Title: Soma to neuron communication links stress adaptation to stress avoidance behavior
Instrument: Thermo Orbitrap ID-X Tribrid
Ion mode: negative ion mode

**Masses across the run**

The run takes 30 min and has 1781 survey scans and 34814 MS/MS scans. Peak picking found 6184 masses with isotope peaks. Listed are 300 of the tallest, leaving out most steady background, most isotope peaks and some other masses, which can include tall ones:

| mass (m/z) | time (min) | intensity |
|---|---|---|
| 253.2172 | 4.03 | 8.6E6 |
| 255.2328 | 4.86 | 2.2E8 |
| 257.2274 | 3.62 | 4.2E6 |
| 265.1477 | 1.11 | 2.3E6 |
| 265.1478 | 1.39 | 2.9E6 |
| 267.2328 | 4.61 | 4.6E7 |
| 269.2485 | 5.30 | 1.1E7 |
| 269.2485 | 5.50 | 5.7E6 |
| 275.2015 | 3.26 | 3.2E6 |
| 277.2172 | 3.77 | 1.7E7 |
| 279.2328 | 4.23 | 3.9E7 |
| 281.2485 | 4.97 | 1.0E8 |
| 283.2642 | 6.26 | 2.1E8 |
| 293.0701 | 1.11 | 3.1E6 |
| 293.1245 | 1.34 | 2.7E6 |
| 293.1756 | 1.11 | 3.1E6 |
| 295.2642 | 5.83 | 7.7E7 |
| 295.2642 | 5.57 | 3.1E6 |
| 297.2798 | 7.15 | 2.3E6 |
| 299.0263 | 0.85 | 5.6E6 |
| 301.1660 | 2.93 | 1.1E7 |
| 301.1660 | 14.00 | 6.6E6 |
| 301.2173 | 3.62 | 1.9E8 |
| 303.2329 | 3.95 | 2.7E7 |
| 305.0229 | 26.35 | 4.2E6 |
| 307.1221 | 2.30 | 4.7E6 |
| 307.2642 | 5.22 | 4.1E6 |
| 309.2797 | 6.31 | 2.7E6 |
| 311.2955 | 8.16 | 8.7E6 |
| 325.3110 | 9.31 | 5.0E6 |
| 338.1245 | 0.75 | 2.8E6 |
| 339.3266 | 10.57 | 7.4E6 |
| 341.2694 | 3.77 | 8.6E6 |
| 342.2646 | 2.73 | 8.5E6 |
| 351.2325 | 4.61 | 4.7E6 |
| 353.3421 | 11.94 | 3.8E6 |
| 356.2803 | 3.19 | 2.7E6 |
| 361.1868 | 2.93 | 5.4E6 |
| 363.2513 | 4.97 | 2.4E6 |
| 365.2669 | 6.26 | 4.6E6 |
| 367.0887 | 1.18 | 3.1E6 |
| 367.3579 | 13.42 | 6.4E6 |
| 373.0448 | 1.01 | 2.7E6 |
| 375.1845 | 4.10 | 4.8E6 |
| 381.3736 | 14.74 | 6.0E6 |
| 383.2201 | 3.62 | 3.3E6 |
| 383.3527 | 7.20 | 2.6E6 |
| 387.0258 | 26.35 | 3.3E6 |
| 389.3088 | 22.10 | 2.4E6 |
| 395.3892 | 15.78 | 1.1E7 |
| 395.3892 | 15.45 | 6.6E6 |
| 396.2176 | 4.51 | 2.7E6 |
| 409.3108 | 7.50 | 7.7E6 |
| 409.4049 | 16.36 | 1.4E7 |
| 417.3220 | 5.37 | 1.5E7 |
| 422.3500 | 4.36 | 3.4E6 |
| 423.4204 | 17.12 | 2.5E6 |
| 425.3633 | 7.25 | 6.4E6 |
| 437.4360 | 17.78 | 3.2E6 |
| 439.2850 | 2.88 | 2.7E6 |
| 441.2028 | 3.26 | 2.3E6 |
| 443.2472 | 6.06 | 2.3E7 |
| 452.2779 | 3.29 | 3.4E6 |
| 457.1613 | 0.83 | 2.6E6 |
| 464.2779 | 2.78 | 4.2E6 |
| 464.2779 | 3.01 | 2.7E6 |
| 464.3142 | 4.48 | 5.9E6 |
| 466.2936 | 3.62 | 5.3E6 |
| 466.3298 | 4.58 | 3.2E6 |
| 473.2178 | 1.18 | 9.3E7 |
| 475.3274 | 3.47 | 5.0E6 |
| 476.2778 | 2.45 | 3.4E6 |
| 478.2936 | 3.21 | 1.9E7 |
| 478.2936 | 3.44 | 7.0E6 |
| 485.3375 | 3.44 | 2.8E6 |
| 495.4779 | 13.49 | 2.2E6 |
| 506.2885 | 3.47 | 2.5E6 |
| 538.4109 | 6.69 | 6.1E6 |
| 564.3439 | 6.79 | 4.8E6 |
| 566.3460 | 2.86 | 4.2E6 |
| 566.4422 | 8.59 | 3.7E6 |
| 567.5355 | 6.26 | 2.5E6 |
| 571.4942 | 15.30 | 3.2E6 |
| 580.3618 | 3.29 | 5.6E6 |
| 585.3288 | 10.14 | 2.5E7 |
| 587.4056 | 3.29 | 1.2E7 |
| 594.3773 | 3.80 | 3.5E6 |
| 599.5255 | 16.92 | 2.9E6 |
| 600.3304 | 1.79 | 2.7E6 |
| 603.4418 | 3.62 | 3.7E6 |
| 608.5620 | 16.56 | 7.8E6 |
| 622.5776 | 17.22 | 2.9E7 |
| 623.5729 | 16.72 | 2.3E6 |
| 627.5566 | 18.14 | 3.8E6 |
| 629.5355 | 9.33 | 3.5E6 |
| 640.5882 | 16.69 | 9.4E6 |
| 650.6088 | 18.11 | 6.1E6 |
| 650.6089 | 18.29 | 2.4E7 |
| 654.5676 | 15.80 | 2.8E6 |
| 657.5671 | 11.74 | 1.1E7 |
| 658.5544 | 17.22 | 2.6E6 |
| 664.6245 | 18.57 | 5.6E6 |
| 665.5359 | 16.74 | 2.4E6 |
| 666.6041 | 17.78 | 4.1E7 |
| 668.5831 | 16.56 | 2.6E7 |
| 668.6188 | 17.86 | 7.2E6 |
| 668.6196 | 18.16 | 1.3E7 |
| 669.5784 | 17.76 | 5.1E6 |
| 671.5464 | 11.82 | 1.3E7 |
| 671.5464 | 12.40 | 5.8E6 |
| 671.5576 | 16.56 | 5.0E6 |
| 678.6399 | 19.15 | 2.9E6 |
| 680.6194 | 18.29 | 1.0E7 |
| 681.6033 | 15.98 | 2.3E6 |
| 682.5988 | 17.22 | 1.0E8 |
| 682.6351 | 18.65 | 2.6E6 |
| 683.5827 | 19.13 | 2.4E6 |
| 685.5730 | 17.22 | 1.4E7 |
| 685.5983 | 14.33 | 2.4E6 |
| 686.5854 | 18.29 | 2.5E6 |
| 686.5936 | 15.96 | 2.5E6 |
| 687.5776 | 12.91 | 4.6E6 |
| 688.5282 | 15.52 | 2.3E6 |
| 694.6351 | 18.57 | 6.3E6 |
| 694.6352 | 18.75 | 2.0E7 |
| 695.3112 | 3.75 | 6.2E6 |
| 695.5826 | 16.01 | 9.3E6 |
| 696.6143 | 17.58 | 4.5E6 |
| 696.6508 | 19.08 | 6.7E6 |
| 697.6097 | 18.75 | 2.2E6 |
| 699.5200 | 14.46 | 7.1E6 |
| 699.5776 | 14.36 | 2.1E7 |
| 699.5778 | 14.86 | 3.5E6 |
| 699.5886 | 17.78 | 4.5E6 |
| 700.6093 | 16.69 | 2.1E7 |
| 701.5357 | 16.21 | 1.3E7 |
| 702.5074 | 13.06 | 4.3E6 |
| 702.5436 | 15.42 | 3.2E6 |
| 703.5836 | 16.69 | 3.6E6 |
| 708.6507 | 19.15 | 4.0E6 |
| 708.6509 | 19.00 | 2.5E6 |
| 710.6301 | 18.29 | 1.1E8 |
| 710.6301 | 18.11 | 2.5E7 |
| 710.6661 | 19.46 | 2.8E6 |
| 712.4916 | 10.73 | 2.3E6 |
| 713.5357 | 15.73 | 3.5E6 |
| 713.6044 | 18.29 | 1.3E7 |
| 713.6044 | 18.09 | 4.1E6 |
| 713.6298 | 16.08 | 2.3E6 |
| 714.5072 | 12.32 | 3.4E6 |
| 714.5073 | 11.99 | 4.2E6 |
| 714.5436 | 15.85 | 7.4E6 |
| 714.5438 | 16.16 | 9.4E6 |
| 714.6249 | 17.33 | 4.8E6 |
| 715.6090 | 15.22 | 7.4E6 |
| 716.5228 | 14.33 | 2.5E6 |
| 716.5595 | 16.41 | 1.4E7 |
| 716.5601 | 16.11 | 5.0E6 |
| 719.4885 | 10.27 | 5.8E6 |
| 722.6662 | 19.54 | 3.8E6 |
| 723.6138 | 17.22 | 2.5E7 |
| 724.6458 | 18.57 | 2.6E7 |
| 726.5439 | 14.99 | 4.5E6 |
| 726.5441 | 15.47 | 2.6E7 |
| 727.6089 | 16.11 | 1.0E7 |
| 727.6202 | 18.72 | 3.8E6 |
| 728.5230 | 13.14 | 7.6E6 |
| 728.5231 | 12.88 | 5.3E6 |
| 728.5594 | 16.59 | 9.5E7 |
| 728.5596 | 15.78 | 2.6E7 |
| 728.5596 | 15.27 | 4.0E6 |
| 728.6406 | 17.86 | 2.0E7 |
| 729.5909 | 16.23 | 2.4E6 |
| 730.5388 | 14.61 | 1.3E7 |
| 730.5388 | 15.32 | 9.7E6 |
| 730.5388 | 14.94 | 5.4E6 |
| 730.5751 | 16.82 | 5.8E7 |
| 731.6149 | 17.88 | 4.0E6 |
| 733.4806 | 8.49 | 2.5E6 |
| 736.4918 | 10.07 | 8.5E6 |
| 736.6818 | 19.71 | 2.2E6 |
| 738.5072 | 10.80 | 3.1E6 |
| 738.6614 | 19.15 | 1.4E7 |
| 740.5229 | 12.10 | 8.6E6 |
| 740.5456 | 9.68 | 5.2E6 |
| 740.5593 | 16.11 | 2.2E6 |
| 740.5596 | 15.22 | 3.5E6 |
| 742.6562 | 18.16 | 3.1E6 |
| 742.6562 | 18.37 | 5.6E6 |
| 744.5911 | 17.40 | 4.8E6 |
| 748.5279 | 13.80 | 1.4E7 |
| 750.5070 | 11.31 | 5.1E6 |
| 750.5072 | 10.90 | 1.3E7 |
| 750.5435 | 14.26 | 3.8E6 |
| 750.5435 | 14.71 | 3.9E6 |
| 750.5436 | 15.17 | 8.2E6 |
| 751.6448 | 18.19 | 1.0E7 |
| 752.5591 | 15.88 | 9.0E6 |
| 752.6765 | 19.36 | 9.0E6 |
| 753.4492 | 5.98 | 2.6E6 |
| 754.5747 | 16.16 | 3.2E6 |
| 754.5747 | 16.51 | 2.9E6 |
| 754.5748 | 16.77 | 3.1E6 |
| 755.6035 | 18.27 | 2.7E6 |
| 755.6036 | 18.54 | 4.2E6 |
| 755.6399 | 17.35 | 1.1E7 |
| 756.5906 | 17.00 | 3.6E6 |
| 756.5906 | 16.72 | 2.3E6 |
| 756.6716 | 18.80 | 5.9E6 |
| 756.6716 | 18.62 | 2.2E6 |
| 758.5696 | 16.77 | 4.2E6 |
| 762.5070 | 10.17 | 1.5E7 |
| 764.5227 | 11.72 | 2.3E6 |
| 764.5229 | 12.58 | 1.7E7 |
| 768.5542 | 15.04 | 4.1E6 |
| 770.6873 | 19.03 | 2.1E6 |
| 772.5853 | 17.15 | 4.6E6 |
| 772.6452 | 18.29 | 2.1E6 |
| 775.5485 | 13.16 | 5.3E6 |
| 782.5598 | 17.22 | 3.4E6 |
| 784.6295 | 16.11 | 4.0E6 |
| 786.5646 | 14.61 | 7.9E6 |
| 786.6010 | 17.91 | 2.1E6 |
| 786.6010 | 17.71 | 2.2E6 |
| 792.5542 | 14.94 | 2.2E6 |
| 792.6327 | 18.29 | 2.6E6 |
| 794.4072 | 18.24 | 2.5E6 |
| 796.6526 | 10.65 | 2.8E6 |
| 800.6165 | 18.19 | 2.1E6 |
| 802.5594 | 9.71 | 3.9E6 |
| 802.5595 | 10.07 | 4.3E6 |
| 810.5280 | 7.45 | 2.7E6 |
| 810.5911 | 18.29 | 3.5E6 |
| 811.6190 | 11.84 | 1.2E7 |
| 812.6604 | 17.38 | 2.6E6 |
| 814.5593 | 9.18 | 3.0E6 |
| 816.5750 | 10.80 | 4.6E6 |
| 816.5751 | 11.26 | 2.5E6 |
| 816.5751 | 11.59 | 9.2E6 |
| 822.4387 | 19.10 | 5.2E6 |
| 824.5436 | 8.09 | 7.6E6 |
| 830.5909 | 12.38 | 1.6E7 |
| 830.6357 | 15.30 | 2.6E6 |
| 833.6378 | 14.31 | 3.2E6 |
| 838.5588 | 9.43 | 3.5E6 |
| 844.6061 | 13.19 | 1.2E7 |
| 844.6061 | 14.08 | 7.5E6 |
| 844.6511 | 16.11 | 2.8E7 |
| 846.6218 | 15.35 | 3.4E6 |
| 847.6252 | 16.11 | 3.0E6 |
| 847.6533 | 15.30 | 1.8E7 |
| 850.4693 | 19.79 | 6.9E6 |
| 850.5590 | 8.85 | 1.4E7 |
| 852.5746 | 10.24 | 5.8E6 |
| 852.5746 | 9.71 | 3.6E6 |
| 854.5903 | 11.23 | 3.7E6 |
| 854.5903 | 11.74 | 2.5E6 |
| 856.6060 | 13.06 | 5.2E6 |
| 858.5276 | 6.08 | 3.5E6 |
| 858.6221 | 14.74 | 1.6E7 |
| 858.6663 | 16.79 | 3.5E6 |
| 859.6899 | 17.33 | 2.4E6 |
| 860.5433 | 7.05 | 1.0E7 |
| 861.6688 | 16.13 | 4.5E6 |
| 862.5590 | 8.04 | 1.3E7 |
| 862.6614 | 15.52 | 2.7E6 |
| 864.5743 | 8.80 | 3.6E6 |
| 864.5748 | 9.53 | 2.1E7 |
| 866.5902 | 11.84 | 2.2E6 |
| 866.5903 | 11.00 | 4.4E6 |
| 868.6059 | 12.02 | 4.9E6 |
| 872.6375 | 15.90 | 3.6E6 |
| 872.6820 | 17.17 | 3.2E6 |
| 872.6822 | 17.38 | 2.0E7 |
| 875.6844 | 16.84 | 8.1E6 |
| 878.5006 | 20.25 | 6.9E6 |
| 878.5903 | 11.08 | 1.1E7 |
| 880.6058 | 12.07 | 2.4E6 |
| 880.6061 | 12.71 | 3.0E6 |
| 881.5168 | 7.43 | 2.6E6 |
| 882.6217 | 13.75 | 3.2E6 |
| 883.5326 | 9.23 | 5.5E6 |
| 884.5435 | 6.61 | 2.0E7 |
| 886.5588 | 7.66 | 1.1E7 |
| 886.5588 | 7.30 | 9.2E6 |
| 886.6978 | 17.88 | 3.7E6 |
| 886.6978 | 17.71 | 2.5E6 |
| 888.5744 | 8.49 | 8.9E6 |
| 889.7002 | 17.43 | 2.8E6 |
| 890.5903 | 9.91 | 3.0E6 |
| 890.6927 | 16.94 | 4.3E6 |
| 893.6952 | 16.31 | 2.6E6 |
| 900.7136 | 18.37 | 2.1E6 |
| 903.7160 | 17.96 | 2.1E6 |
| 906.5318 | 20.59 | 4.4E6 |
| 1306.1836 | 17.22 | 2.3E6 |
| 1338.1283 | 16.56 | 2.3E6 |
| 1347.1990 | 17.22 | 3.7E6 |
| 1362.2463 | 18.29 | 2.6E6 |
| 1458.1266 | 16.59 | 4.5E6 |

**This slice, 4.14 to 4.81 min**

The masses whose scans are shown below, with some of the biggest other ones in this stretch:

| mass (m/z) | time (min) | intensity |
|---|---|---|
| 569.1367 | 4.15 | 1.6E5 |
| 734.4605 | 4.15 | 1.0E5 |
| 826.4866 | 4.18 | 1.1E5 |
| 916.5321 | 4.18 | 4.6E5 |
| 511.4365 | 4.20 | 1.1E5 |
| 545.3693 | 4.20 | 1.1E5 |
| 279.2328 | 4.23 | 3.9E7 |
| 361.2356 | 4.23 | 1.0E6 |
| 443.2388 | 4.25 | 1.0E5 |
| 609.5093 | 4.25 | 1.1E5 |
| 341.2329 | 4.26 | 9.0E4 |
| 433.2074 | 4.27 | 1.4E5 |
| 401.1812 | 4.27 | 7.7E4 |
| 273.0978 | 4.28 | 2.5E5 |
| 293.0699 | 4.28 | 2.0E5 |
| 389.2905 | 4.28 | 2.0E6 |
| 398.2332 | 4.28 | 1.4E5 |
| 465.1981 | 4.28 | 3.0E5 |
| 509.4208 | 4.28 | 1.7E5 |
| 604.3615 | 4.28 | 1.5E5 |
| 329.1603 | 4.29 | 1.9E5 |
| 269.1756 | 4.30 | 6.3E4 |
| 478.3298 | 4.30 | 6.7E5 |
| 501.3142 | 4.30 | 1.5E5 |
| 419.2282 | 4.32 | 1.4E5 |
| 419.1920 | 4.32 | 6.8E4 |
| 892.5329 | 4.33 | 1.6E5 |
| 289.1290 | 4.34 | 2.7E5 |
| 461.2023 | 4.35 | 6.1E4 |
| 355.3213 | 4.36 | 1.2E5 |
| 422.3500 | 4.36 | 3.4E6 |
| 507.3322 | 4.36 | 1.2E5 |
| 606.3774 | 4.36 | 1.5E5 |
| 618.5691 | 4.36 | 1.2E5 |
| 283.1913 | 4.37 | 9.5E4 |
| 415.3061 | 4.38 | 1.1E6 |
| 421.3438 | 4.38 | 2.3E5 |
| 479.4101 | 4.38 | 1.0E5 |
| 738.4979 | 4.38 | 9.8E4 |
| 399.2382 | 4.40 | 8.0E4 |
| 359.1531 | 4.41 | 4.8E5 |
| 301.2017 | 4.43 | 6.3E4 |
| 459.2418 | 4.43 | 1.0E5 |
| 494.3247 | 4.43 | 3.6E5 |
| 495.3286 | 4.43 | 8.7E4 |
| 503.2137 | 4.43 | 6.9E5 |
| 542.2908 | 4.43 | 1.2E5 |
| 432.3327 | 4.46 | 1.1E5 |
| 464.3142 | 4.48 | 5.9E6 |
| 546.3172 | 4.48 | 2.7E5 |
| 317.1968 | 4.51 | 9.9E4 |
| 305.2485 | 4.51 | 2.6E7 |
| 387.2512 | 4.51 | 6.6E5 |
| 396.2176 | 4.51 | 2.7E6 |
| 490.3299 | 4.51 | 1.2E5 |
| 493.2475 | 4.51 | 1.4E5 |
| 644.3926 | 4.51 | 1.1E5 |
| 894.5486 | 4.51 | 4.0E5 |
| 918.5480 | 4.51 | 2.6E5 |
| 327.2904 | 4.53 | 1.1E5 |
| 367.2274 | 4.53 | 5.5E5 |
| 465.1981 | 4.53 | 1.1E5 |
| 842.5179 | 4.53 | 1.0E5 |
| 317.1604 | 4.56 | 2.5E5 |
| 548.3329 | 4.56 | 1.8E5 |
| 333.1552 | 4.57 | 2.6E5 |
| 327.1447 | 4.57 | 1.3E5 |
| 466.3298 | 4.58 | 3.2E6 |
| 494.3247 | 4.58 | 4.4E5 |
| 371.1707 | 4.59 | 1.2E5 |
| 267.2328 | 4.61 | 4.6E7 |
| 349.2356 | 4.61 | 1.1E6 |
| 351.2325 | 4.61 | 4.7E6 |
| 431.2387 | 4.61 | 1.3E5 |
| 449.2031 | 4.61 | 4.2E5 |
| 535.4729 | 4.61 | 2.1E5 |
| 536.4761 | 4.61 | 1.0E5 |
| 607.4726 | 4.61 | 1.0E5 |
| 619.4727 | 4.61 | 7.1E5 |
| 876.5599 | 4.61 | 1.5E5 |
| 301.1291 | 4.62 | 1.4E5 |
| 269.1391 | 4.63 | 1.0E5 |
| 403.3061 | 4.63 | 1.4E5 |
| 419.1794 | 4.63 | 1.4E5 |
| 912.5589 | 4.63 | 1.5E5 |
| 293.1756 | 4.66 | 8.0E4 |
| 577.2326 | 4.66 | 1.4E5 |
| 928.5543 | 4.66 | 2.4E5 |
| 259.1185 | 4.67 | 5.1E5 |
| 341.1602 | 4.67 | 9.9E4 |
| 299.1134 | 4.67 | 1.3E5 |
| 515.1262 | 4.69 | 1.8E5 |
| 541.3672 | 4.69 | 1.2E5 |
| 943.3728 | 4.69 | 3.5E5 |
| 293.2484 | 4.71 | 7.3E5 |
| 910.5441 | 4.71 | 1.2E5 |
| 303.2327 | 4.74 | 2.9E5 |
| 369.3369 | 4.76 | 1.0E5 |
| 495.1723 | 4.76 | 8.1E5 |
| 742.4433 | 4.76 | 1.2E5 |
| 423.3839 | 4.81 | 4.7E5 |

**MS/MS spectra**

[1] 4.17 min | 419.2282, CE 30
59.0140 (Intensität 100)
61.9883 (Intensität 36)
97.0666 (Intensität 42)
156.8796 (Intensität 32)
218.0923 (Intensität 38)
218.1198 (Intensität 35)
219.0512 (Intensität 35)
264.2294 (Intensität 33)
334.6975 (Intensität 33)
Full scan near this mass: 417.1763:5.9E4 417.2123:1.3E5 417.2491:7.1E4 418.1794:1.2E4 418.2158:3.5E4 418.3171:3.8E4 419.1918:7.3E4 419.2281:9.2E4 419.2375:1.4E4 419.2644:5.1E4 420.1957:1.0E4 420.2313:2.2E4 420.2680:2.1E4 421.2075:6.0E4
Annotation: Ion formula C20H35O9-; adduct and structure open. This scan alone may not settle the call. The spectrum may be mixed.

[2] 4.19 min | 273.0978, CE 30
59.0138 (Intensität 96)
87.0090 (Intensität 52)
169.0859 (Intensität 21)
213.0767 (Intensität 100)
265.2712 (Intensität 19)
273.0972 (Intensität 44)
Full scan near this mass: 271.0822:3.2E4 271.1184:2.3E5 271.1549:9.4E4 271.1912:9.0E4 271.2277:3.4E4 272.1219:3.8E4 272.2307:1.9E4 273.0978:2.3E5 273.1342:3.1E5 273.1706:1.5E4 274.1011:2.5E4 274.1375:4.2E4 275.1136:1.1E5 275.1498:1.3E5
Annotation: Ion formula C12H17O7-; adduct and structure open.
Assigned peaks:
- 273.0972: C12H17O7- precursor
- 213.0767: C10H13O5-
- 87.0090: C3H3O3-
- 59.0138: C2H3O2-

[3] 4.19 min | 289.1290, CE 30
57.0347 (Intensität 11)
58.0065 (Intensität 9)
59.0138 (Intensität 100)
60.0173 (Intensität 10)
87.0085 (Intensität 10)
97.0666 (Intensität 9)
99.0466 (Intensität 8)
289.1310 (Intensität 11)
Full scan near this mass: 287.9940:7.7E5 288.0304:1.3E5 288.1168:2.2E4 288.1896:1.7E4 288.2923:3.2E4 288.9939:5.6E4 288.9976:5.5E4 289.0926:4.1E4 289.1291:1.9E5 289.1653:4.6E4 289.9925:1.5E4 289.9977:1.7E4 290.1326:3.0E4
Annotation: Best ion formula, uncertain: C13H21O7-. The spectrum may be mixed.
Assigned peaks:
- 289.1310: C13H21O7- precursor
- 97.0666: C6H9O-
- 87.0085: C3H3O3-
- 59.0138: C2H3O2-
- 57.0347: C3H5O-

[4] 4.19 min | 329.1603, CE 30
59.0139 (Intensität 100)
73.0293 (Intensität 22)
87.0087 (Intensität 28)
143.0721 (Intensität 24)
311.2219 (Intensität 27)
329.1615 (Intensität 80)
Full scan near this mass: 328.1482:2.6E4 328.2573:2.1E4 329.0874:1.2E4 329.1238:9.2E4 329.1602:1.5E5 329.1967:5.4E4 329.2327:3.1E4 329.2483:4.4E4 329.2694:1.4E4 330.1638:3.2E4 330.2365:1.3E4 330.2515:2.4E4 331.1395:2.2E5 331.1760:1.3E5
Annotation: Best ion formula, uncertain: C16H25O7-. The spectrum may be mixed.
Assigned peaks:
- 329.1615: C16H25O7- precursor
- 143.0721: C7H11O3-
- 87.0087: C3H3O3-
- 73.0293: C3H5O2-
- 59.0139: C2H3O2-

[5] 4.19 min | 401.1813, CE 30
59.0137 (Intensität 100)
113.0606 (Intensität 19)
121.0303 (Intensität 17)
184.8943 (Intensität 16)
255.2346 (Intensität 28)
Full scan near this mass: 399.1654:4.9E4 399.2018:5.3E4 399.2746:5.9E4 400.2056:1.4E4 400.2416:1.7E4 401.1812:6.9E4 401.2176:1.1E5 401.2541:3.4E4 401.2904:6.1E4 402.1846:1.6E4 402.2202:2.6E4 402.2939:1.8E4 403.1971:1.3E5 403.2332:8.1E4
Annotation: Best ion formula, uncertain: C19H29O9-. The spectrum may be mixed.
Assigned peaks:
- 121.0303: C7H5O2-
- 113.0606: C6H9O2-
- 59.0137: C2H3O2-

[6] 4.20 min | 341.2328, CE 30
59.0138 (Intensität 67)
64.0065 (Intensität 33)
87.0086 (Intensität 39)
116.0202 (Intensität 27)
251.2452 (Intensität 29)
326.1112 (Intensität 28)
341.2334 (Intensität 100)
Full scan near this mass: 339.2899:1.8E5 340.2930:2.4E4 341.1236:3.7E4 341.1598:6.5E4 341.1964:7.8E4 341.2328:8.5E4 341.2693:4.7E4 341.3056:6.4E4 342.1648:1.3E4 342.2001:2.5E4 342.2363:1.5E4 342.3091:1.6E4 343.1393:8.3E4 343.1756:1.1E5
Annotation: Best ion formula, uncertain: C19H33O5-. The spectrum may be mixed.

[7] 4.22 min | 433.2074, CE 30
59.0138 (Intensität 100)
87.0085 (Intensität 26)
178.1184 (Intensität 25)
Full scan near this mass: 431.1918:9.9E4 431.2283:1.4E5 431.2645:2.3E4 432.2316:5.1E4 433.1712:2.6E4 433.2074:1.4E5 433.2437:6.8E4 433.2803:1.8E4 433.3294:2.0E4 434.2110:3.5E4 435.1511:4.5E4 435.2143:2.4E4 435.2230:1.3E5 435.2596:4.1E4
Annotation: Best ion formula, uncertain: C20H33O10-.
Assigned peaks:
- 87.0085: C3H3O3-
- 59.0138: C2H3O2-

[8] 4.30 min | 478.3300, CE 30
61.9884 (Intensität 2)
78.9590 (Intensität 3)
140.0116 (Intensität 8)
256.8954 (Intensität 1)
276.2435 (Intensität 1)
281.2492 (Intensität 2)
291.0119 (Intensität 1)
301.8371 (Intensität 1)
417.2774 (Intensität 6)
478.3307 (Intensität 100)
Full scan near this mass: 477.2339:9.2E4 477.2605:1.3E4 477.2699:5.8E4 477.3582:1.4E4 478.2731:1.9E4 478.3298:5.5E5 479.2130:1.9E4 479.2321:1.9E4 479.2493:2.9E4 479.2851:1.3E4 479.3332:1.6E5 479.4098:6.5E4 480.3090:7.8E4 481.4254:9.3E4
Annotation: Ion formula C24H49NO6P-; adduct and structure open.
Assigned peaks:
- 478.3307: C24H49NO6P- precursor
- 417.2774: C22H42O5P-
- 281.2492: C18H33O2-
- 140.0116: C2H7NO4P-
- 78.9590: O3P-

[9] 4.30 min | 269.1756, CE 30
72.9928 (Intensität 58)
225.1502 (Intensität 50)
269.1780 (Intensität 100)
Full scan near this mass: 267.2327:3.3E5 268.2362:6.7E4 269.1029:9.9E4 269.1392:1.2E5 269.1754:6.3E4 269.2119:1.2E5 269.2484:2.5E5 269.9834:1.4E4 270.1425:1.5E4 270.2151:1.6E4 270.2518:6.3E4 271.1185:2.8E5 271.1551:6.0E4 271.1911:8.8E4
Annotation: Ion formula C15H25O4-; adduct and structure open.
Assigned peaks:
- 269.1780: C15H25O4- precursor
- 225.1502: C13H21O3-
- 72.9928: C2HO3-
Ranked candidates for C15H26O4 [M-H]-:
- Ethylene brassylate, O=C1CCCCCCCCCCCC(=O)OCCO1: 0.37
- other: 0.63

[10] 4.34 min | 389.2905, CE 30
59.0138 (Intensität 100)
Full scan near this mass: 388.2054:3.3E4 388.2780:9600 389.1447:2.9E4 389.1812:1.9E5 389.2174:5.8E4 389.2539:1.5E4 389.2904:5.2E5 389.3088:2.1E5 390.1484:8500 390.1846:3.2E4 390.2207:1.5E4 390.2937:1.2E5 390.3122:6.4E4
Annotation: Ion formula C21H41O6-; adduct and structure open.
Assigned peaks:
- 59.0138: C2H3O2-

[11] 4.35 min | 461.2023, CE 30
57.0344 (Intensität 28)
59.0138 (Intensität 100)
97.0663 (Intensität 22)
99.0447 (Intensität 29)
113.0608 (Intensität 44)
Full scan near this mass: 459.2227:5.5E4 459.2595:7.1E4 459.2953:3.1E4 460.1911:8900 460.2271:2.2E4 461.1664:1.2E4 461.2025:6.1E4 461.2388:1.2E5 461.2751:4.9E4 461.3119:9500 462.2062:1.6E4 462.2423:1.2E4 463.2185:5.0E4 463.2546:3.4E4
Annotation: Ion formula C21H33O11-; adduct and structure open.
Assigned peaks:
- 113.0608: C6H9O2-
- 99.0447: C5H7O2-
- 97.0663: C6H9O-
- 59.0138: C2H3O2-
- 57.0344: C3H5O-

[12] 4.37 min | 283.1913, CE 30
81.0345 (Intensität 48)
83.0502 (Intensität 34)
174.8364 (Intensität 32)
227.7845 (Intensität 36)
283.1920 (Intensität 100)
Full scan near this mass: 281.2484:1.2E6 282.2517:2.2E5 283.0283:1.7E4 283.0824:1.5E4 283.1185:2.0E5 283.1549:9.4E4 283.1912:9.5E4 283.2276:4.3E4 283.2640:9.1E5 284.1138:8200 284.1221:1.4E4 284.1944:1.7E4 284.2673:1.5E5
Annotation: Ion formula C16H27O4-; adduct and structure open.
Assigned peaks:
- 283.1920: C16H27O4- precursor
- 83.0502: C5H7O-
- 81.0345: C5H5O-

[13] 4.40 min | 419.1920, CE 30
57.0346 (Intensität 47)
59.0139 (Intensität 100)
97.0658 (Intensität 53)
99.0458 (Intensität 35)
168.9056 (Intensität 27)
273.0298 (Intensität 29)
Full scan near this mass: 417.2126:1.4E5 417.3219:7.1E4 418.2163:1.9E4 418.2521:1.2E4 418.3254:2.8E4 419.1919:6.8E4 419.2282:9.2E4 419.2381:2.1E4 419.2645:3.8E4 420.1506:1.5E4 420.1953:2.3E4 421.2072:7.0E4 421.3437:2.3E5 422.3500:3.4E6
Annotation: Ion formula C19H31O10-; adduct and structure open.
Assigned peaks:
- 99.0458: C5H7O2-
- 97.0658: C6H9O-
- 59.0139: C2H3O2-
- 57.0346: C3H5O-

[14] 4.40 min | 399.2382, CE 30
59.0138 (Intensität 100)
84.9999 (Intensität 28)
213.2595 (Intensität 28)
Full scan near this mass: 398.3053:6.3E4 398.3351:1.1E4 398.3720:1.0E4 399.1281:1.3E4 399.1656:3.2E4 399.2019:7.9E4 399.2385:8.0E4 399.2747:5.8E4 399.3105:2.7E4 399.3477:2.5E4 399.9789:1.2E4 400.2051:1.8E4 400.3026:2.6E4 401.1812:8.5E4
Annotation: Ion formula C21H35O7-; adduct and structure open.
Assigned peaks:
- 59.0138: C2H3O2-

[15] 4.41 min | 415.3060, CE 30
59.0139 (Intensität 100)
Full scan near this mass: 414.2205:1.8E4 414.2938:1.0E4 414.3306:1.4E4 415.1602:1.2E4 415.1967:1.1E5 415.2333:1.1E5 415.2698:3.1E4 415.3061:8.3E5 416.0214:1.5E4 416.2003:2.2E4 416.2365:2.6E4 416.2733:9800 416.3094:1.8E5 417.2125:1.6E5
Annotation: Ion formula C23H43O6-; adduct and structure open.
Assigned peaks:
- 59.0139: C2H3O2-

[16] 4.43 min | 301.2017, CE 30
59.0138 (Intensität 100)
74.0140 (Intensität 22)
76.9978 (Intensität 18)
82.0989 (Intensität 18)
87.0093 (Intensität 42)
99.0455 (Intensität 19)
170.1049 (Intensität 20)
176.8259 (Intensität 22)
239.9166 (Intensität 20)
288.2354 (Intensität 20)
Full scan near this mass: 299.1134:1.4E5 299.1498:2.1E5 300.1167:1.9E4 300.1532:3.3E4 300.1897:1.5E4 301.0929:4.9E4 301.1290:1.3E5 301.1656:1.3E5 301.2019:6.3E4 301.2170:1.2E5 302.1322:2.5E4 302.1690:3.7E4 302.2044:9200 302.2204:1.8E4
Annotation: Best ion formula, uncertain: C16H29O5-. The spectrum may be mixed.
Assigned peaks:
- 99.0455: C5H7O2-
- 87.0093: C3H3O3-
- 59.0138: C2H3O2-

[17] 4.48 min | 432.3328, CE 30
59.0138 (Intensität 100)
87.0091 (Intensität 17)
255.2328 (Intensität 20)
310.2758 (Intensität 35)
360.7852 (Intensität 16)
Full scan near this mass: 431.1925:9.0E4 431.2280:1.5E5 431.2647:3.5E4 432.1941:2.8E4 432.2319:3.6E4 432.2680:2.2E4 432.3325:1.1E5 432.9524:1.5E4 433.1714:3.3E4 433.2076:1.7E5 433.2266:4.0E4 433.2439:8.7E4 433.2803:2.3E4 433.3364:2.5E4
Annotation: Best ion formula, uncertain: C23H46NO6-.
Assigned peaks:
- 310.2758: C19H36NO2-
- 255.2328: C16H31O2-
- 87.0091: C3H3O3-
- 59.0138: C2H3O2-

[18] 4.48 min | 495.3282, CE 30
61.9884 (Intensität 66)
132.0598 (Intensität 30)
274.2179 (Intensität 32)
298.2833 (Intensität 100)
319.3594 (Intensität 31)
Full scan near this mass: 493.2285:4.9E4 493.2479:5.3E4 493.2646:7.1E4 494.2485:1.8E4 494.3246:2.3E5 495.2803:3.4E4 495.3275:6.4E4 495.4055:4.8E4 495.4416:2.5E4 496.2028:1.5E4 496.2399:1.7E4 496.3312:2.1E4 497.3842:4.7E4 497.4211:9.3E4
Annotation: Ion formula C24H49NO7P-; adduct and structure open. What was isolated is the M+1 isotope of that ion. The spectrum may be mixed.

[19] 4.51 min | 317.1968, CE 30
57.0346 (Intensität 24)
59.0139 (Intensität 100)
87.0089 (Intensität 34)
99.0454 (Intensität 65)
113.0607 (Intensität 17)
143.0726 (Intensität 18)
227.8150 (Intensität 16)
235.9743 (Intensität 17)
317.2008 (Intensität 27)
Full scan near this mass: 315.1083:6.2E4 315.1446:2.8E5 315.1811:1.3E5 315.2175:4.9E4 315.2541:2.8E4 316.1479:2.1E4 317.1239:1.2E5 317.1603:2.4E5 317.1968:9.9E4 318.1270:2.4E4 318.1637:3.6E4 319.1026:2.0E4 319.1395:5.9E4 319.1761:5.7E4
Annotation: Ion formula C16H29O6-; adduct and structure open.
Assigned peaks:
- 113.0607: C6H9O2-
- 99.0454: C5H7O2-
- 87.0089: C3H3O3-
- 59.0139: C2H3O2-
- 57.0346: C3H5O-

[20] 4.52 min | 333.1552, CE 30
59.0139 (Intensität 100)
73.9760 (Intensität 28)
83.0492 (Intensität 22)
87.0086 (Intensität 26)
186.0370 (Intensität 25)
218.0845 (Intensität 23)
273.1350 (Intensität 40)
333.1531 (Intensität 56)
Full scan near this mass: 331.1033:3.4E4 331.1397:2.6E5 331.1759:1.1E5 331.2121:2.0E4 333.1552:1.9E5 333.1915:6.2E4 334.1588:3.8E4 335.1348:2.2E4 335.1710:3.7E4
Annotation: Candidate ion formulas, none certain: C15H25O8- 0.84. Under C15H25O8-: peaks explained: 273.1350 C13H21O6-, 87.0086 C3H3O3-, 59.0139 C2H3O2-. Neutral losses: C2H4O2 to 273.1350.

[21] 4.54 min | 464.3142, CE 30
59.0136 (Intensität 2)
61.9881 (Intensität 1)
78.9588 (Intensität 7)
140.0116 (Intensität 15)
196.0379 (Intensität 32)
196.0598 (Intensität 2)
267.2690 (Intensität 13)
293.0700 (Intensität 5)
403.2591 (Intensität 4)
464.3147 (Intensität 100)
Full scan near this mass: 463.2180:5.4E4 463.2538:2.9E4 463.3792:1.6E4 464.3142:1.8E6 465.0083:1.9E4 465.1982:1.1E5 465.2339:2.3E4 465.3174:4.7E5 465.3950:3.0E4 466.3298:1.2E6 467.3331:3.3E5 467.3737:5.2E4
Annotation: Ion formula C23H47NO6P-; adduct and structure open.
Assigned peaks:
- 464.3147: C23H47NO6P- precursor
- 267.2690: C18H35O-
- 196.0379: C5H11NO5P-
- 140.0116: C2H7NO4P-
- 78.9588: O3P-
- 59.0136: C2H3O2-

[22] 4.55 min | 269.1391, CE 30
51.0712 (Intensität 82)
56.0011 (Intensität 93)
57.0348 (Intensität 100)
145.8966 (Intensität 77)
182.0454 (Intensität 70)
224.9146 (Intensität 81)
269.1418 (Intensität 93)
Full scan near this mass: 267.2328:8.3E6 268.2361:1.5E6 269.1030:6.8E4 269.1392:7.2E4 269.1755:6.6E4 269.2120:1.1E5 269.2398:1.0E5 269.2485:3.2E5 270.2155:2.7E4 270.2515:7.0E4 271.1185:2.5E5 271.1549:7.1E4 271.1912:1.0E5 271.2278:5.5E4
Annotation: Best ion formula, uncertain: C14H21O5-. This scan alone may not settle the call. The spectrum may be mixed.

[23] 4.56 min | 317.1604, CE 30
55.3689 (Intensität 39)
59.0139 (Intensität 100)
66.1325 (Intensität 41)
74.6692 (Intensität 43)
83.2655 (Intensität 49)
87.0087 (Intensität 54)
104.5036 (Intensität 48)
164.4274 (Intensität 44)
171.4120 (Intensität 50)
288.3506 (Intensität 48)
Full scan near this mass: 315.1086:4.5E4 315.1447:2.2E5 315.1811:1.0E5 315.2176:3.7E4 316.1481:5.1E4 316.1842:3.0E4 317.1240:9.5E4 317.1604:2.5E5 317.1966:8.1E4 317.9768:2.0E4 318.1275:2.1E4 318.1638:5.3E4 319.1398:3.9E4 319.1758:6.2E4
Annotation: Best ion formula, uncertain: C15H25O7-. Some main peaks are unassigned, so the spectrum may be mixed.

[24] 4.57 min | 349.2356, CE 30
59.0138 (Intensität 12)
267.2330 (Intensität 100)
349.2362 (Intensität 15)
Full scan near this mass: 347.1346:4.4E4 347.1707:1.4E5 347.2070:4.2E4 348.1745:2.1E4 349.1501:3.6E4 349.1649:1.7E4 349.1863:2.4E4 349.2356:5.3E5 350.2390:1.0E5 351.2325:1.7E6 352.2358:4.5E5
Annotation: Ion formula C19H34NaO4-; adduct and structure open. This ion alone may not settle the call.
Assigned peaks:
- 349.2362: C19H34NaO4- precursor
- 267.2330: C17H31O2-
- 59.0138: C2H3O2-

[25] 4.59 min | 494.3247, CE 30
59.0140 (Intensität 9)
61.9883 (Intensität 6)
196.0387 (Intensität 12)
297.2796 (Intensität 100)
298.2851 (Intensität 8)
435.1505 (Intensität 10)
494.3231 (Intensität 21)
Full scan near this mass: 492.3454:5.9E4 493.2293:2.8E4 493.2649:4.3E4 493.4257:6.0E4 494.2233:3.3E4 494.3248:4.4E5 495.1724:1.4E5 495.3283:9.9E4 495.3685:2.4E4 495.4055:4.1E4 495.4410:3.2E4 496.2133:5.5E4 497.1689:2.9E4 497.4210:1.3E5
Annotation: LPE 19:0, C24H50NO7P, [M-H]-; lysophosphatidylethanolamine by its class-specific fragments. The spectrum gives chain length, not branching or attachment site.
Assigned peaks:
- 494.3231: C24H49NO7P- precursor
- 297.2796: C19H37O2-
- 196.0387: C5H11NO5P-
- 59.0140: C2H3O2-

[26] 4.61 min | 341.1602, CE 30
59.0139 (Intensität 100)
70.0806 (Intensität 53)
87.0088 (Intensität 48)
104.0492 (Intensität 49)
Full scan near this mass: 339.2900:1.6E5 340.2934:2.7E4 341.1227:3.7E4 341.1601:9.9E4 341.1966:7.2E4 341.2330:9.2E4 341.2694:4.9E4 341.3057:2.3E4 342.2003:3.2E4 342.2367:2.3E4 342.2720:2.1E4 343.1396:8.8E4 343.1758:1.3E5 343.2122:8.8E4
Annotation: Ion formula C17H25O7-; adduct and structure open.
Assigned peaks:
- 87.0088: C3H3O3-
- 59.0139: C2H3O2-

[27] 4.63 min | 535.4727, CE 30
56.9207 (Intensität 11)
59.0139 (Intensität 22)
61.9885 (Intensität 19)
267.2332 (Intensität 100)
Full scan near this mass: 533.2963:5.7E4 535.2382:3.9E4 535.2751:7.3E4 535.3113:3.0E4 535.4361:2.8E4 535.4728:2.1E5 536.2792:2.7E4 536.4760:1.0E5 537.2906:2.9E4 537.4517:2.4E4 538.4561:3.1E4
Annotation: Ion formula C34H63O4-; adduct and structure open.
Assigned peaks:
- 267.2332: C17H31O2-
- 59.0139: C2H3O2-

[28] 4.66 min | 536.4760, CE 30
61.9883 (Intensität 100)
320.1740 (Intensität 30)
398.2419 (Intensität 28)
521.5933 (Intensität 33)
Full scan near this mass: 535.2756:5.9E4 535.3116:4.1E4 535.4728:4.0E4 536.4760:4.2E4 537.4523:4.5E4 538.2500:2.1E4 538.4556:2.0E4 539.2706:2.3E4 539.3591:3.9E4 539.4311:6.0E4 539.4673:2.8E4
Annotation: Best ion formula, uncertain: C34H63O4-. What was isolated is the M+1 isotope of that ion.

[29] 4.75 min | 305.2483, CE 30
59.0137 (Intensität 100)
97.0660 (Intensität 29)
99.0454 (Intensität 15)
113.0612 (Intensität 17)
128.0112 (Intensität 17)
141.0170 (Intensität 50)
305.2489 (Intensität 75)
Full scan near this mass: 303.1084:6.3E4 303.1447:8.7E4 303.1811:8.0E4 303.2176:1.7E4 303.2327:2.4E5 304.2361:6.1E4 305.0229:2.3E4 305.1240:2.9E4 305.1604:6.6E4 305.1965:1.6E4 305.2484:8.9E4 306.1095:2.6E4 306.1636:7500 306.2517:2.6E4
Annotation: Likely formula C20H34O2 ([M-H]-, ion C20H33O2-). The spectrum may be mixed.
Assigned peaks:
- 305.2489: C20H33O2- precursor
- 113.0612: C6H9O2-
- 99.0454: C5H7O2-
- 97.0660: C6H9O-
- 59.0137: C2H3O2-

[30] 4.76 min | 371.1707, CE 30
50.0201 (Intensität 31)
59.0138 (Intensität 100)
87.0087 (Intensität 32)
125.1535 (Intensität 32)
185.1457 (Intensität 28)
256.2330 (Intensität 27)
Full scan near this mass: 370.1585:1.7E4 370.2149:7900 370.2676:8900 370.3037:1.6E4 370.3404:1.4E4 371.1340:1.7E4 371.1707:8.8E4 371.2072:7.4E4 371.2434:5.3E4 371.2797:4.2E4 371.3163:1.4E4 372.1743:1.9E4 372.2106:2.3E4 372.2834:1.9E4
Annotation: Best ion formula, uncertain: C18H27O8-. The spectrum may be mixed.
Assigned peaks:
- 87.0087: C3H3O3-
- 59.0138: C2H3O2-

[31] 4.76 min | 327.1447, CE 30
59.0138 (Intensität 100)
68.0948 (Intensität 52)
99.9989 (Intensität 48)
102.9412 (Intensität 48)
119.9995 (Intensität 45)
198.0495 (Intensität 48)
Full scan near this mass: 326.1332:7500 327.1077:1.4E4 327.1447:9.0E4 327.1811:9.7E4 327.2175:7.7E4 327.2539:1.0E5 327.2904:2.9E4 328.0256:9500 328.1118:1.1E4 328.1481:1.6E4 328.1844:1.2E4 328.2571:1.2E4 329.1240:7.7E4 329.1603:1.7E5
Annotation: Best ion formula, uncertain: C16H23O7-. This scan alone may not settle the call. The spectrum may be mixed.

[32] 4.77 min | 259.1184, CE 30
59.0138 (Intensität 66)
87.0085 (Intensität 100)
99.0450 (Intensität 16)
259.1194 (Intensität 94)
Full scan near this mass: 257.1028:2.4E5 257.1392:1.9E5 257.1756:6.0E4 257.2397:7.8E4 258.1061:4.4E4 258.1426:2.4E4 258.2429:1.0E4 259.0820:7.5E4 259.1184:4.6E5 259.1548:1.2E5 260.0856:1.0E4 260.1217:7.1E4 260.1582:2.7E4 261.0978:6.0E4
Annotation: Likely formula C11H18O4 ([M+HCOO]-, ion C12H19O6-).
Assigned peaks:
- 259.1194: C12H19O6- precursor
- 99.0450: C5H7O2-
- 87.0085: C3H3O3-
- 59.0138: C2H3O2-

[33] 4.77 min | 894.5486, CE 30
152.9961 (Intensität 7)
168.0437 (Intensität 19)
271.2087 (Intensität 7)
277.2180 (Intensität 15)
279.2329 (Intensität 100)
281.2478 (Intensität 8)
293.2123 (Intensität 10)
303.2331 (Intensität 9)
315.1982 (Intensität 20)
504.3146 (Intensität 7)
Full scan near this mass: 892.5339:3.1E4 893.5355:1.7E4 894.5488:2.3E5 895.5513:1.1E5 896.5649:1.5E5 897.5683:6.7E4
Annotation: Tentatively CCCCCC=CCC=CCC=CC=CC(O)CCCC(=O)OC(COC(=O)CCCCCCCCc1oc(CCC)c(C)c1C)COP(=O)([O-])OCC[N+](C)(C)C or a related isomer (C46H78NO10P, [M+CH3COO]-). This scan alone may not settle the call.
Assigned peaks:
- 303.2331: C20H31O2-
- 293.2123: C18H29O3-
- 281.2478: C18H33O2-
- 279.2329: C18H31O2-
- 277.2180: C18H29O2-
- 168.0437: C4H11NO4P-
- 152.9961: C3H6O5P-

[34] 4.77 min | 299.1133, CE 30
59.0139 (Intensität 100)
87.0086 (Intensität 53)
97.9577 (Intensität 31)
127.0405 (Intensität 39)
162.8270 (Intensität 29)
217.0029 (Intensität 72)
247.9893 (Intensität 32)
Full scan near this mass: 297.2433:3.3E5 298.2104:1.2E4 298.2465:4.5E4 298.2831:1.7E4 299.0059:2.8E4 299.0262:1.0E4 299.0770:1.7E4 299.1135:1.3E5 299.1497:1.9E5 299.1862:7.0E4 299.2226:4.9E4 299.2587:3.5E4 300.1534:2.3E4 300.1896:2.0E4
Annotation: Best ion formula, uncertain: C14H19O7-. The spectrum may be mixed.
Assigned peaks:
- 127.0405: C6H7O3-
- 87.0086: C3H3O3-
- 59.0139: C2H3O2-

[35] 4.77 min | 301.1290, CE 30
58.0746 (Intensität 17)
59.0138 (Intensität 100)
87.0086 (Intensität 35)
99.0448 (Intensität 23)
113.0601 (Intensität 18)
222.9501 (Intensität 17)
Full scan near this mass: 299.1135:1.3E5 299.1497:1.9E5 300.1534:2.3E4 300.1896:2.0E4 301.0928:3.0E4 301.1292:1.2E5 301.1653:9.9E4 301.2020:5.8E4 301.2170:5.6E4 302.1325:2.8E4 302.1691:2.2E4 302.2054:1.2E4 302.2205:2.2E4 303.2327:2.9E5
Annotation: Best ion formula, uncertain: C14H21O7-. The spectrum may be mixed.
Assigned peaks:
- 113.0601: C6H9O2-
- 99.0448: C5H7O2-
- 87.0086: C3H3O3-
- 59.0138: C2H3O2-

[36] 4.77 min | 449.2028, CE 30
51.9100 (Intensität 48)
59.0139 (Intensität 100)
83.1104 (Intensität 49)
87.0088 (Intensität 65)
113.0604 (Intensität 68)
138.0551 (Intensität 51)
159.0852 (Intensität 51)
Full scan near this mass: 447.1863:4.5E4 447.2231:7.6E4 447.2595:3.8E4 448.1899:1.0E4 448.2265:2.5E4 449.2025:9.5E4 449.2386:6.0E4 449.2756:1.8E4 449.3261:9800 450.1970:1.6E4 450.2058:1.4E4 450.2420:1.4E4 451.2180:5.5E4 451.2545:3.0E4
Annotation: Best ion formula, uncertain: C20H33O11-. This ion alone may not settle the call.
Assigned peaks:
- 113.0604: C6H9O2-
- 87.0088: C3H3O3-
- 59.0139: C2H3O2-

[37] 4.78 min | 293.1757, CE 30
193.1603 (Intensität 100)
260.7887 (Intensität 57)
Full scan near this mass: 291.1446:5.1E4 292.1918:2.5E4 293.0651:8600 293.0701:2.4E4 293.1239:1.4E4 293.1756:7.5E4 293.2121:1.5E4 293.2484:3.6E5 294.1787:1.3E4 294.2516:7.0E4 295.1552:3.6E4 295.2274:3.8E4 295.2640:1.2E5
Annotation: Likely formula C17H26O4 ([M-H]-, ion C17H25O4-). This scan alone may not settle the call. The spectrum may be mixed.
Assigned peaks:
- 193.1603: C13H21O-

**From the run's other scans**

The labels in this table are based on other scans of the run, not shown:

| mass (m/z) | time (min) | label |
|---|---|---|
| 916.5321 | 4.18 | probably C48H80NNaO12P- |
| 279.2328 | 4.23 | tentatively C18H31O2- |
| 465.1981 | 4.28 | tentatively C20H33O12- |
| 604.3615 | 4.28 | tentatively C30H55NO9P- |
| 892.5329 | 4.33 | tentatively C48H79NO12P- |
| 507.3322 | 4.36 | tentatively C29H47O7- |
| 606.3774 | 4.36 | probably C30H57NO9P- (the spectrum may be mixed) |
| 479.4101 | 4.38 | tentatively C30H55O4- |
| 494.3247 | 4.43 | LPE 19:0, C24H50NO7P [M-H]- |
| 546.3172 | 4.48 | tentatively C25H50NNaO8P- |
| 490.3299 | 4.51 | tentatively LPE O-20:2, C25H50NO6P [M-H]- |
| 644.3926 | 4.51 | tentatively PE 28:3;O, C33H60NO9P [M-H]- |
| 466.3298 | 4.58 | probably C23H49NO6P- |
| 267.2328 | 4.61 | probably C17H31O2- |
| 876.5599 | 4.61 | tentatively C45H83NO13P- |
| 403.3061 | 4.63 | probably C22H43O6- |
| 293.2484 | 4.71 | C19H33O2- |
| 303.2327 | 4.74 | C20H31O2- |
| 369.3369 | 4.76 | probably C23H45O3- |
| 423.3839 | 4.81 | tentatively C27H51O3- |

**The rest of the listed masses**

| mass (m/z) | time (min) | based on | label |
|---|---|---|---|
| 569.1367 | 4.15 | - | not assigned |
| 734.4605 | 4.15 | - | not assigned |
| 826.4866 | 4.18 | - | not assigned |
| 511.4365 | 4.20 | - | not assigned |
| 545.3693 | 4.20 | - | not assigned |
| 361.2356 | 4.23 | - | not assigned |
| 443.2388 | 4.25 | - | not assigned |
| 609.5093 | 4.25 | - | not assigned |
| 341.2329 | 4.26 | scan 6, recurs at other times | tentatively C19H33O5- (the spectrum may be mixed) (perhaps background, or a peak's tail) |
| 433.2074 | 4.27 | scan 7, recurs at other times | tentatively C20H33O10- (perhaps background, or a peak's tail) |
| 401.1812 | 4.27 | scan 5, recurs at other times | tentatively C19H29O9- (the spectrum may be mixed) (perhaps background, or a peak's tail) |
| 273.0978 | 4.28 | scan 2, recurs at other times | C12H17O7- (perhaps background, or a peak's tail) |
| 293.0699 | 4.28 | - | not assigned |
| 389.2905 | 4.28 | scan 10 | C21H41O6- |
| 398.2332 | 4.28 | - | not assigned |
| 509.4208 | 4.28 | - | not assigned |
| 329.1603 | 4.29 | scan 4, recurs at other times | tentatively C16H25O7- (the spectrum may be mixed) (perhaps background, or a peak's tail) |
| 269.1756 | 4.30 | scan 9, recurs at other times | C15H25O4- (perhaps background, or a peak's tail) |
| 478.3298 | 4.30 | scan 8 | C24H49NO6P- |
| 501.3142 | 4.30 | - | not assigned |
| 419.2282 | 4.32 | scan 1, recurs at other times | probably C20H35O9- (the spectrum may be mixed) (perhaps background, or a peak's tail) |
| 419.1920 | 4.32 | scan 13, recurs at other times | C19H31O10- (perhaps background, or a peak's tail) |
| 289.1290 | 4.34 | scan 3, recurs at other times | tentatively C13H21O7- (the spectrum may be mixed) (perhaps background, or a peak's tail) |
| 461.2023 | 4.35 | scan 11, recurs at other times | C21H33O11- (perhaps background, or a peak's tail) |
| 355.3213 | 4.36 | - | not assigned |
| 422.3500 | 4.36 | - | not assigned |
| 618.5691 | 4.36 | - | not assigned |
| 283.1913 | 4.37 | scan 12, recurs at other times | C16H27O4- (perhaps background, or a peak's tail) |
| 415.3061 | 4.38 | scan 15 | C23H43O6- |
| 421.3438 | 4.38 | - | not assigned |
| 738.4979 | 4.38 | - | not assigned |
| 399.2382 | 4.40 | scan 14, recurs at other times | C21H35O7- (perhaps background, or a peak's tail) |
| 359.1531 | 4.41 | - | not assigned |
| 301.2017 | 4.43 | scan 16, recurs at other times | tentatively C16H29O5- (the spectrum may be mixed) (perhaps background, or a peak's tail) |
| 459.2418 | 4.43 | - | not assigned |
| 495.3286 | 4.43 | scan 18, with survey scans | probably an isotope peak of 494.3247 |
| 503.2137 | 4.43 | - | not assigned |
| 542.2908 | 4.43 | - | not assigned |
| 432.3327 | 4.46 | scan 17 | tentatively C23H46NO6- |
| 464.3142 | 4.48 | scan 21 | C23H47NO6P- |
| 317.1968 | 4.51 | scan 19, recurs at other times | C16H29O6- (perhaps background, or a peak's tail) |
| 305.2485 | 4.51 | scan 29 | probably C20H34O2 [M-H]- (the spectrum may be mixed) |
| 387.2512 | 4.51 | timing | probably [M-H+CH3COONa]- of the molecule that gives 305.2485 (C20H34O2) |
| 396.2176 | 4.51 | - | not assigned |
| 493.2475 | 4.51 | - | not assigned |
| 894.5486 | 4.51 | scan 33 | tentatively CCCCCC=CCC=CCC=CC=CC(O)CCCC(=O)OC(COC(=O)CCCCCCCCc1oc(CCC)c(C)c1C)COP(=O)([O-])OCC[N+](C)(C)C or an isomer, C46H78NO10P [M+CH3COO]- |
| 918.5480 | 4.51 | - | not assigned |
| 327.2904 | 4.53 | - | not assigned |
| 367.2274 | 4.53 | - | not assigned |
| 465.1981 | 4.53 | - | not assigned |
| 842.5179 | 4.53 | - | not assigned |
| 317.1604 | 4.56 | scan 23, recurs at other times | tentatively C15H25O7- (the spectrum may be mixed) (perhaps background, or a peak's tail) |
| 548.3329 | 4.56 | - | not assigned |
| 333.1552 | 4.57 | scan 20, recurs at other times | not assigned (perhaps background, or a peak's tail) |
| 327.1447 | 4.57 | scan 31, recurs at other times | tentatively C16H23O7- (the spectrum may be mixed) (perhaps background, or a peak's tail) |
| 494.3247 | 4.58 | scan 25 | LPE 19:0, C24H50NO7P [M-H]- |
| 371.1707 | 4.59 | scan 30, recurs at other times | tentatively C18H27O8- (the spectrum may be mixed) (perhaps background, or a peak's tail) |
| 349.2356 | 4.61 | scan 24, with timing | probably [M-H+CH3COONa]- of the molecule that gives 267.2328 (C17H32O2) |
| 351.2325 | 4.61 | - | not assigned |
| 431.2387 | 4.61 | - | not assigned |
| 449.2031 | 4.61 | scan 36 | tentatively C20H33O11- |
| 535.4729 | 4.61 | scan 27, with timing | probably [2M-H]- of the molecule that gives 267.2328 (C17H32O2) |
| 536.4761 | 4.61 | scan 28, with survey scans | probably an isotope peak of 535.4729 |
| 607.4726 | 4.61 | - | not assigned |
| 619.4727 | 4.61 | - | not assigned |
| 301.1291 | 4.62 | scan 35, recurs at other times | tentatively C14H21O7- (the spectrum may be mixed) (perhaps background, or a peak's tail) |
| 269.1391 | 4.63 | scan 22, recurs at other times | tentatively C14H21O5- (the spectrum may be mixed) (perhaps background, or a peak's tail) |
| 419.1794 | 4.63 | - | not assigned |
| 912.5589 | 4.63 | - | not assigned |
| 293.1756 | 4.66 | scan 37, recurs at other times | probably C17H26O4 [M-H]- (the spectrum may be mixed) (perhaps background, or a peak's tail) |
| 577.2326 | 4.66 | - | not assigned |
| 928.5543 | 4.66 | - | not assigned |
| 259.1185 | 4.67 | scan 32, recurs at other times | probably C11H18O4 [M+HCOO]- (perhaps background, or a peak's tail) |
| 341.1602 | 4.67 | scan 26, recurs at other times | C17H25O7- (perhaps background, or a peak's tail) |
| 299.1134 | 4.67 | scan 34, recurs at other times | tentatively C14H19O7- (the spectrum may be mixed) (perhaps background, or a peak's tail) |
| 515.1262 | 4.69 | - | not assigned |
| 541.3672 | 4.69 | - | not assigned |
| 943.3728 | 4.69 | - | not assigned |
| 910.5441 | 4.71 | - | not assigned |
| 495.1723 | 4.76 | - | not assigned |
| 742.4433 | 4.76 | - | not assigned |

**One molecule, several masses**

- At 4.51 min, 2 masses probably come from one molecule, C20H34O2: 305.2485 [M-H]- and 387.2512 [M-H+CH3COONa]-.
- At 4.61 min, 3 masses probably come from one molecule, C17H32O2: 267.2328 [M-H]-, 349.2356 [M-H+CH3COONa]- and 535.4729 [2M-H]-.